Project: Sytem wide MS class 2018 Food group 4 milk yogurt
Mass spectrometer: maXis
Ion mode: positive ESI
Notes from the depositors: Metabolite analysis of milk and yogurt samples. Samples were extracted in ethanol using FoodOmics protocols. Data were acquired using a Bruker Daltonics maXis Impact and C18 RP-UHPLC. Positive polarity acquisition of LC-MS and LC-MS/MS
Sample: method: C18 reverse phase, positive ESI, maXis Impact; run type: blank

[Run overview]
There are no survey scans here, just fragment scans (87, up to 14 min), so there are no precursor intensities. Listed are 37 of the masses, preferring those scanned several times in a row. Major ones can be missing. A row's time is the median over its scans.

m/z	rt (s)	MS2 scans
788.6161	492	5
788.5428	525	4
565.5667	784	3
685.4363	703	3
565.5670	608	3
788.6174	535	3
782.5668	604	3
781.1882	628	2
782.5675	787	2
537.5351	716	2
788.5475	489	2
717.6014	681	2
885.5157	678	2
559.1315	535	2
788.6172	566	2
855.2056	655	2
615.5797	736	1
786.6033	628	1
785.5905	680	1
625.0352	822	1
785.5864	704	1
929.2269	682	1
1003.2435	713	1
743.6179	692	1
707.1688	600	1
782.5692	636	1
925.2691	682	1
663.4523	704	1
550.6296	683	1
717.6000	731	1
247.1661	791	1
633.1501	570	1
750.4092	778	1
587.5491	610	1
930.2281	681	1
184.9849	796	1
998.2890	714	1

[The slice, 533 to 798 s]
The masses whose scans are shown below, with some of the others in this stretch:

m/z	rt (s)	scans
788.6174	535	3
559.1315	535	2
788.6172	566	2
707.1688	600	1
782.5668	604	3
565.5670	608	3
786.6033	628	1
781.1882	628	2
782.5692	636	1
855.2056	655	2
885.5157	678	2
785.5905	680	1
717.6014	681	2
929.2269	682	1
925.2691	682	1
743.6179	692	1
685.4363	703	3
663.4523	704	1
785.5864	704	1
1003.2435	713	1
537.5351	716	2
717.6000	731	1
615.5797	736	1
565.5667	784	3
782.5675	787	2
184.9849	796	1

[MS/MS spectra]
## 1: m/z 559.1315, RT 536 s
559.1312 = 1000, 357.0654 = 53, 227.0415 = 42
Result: Likely siloxane background ion. This scan alone may not settle the call.

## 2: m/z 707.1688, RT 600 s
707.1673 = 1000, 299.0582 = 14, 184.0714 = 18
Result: Likely siloxane background ion. This scan alone may not settle the call.

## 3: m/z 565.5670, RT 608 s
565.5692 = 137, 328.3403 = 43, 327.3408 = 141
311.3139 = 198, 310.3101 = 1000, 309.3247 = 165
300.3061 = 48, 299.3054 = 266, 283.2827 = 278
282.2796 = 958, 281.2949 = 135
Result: Tentatively N-[2-(hexadecanoylamino)ethyl]octadecanamide, CCCCCCCCCCCCCCCCCC(=O)NCCNC(=O)CCCCCCCCCCCCCCC or a related isomer (C36H72N2O2, [M+H]+). Likely class: Fatty Acyls.
Peaks:
565.5692 = C36H73N2O2+ precursor
310.3101 = C20H40NO+
299.3054 = C18H39N2O+
282.2796 = C18H36NO+
281.2949 = C18H37N2+
Structure candidates for C36H72N2O2 [M+H]+, most likely first:
N-[2-(hexadecanoylamino)ethyl]octadecanamide, CCCCCCCCCCCCCCCCCC(=O)NCCNC(=O)CCCCCCCCCCCCCCC: 43%
none of these: 57%

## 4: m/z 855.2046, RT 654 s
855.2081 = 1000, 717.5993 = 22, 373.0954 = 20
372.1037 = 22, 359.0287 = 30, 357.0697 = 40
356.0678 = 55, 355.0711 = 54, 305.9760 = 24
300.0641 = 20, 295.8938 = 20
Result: Likely siloxane background ion.

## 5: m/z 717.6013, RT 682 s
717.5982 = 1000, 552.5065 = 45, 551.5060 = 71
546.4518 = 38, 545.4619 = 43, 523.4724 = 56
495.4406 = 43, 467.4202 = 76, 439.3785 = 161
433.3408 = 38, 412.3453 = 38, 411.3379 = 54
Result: Likely formula C43H82O6 ([M+Na]+, ion C43H82NaO6+). Likely class: Glycerolipids.
Peaks:
717.5982 = C43H82NaO6+ precursor
551.5060 = C35H67O4+
467.4202 = C31H56NaO+
439.3785 = C27H51O4+

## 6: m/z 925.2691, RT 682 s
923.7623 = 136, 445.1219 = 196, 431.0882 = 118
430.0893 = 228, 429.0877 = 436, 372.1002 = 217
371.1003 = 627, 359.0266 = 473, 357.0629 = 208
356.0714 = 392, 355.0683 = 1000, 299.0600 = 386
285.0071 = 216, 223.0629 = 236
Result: Likely siloxane background ion.

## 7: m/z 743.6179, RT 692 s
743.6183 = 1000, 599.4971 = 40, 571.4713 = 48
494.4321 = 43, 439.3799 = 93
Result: Ion formula probably C47H83O6+.
Peaks:
743.6183 = C47H83O6+ precursor
571.4713 = C37H63O4+
439.3799 = C27H51O4+

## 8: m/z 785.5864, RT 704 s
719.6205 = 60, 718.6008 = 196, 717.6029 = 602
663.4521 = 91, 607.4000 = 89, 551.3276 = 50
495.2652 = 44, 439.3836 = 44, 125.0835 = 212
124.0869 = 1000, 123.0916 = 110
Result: Low-mass fragments fit 124.0869 C6H10N3+, 123.0916 C7H11N2+. Formula: undetermined. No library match.

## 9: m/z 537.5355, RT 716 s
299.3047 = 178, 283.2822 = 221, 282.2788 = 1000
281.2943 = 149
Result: Tentatively N-[2-(hexadecanoylamino)ethyl]hexadecanamide, CCCCCCCCCCCCCCCC(=O)NCCNC(=O)CCCCCCCCCCCCCCC or a related isomer (C34H68N2O2, [M+H]+). Likely class: Fatty Acyls.
Peaks:
299.3047 = C18H39N2O+
282.2788 = C18H36NO+
281.2943 = C18H37N2+

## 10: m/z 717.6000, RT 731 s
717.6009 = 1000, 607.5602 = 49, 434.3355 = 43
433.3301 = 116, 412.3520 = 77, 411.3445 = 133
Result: Likely formula C43H82O6 ([M+Na]+, ion C43H82NaO6+). Likely class: Glycerolipids.
Peaks:
717.6009 = C43H82NaO6+ precursor
433.3301 = C25H46NaO4+
411.3445 = C23H48NaO4+

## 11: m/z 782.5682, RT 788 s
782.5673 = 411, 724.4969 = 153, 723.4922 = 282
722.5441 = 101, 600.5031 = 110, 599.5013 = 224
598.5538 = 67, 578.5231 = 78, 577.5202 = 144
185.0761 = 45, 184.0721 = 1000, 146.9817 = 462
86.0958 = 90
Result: Composition C42H82NNaO8P+; not identified further. Likely class: Glycerophospholipids.
Peaks:
782.5673 = C42H82NNaO8P+ precursor
723.4922 = C39H73NaO8P+ loss of C3H9N
722.5441 = C40H78NNaO6P+ loss of C2H4O2
577.5202 = C37H69O4+
146.9817 = C2H5NaO4P+
86.0958 = C5H12N+

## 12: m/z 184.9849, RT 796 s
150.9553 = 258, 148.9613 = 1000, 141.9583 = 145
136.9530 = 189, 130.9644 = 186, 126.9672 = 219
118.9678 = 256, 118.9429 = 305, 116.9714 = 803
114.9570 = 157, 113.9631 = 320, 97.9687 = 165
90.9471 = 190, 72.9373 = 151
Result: Likely inorganic or metal-containing ion.

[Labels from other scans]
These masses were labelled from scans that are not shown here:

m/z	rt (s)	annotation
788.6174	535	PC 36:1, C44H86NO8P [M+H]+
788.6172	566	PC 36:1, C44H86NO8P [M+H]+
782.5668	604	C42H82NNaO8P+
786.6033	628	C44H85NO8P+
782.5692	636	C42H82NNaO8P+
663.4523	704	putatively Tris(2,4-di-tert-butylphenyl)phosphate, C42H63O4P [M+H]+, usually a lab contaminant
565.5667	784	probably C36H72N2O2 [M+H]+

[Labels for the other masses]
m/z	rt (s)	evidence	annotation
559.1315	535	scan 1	probably a siloxane background ion
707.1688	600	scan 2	probably a siloxane background ion
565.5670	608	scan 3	tentatively N-[2-(hexadecanoylamino)ethyl]octadecanamide or an isomer, C36H72N2O2 [M+H]+, usually a lab contaminant
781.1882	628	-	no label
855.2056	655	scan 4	probably a siloxane background ion
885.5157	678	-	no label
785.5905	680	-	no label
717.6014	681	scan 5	probably C43H82O6 [M+Na]+
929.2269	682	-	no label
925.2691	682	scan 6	probably a siloxane background ion
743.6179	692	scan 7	tentatively C47H83O6+
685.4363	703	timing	probably [M+Na]+ of the molecule that gives 663.4523 (putatively Tris(2,4-di-tert-butylphenyl)phosphate), usually a lab contaminant
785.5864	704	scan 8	no label
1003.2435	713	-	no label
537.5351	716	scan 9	tentatively N-[2-(hexadecanoylamino)ethyl]hexadecanamide or an isomer, C34H68N2O2 [M+H]+, usually a lab contaminant
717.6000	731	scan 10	probably C43H82O6 [M+Na]+
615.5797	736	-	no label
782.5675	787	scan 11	C42H82NNaO8P+
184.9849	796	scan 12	probably an inorganic or metal-containing ion

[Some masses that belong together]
- At 704 s, 2 masses probably come from one molecule, putatively Tris(2,4-di-tert-butylphenyl)phosphate (C42H63O4P), usually a lab contaminant: 663.4523 [M+H]+ and 685.4363 [M+Na]+.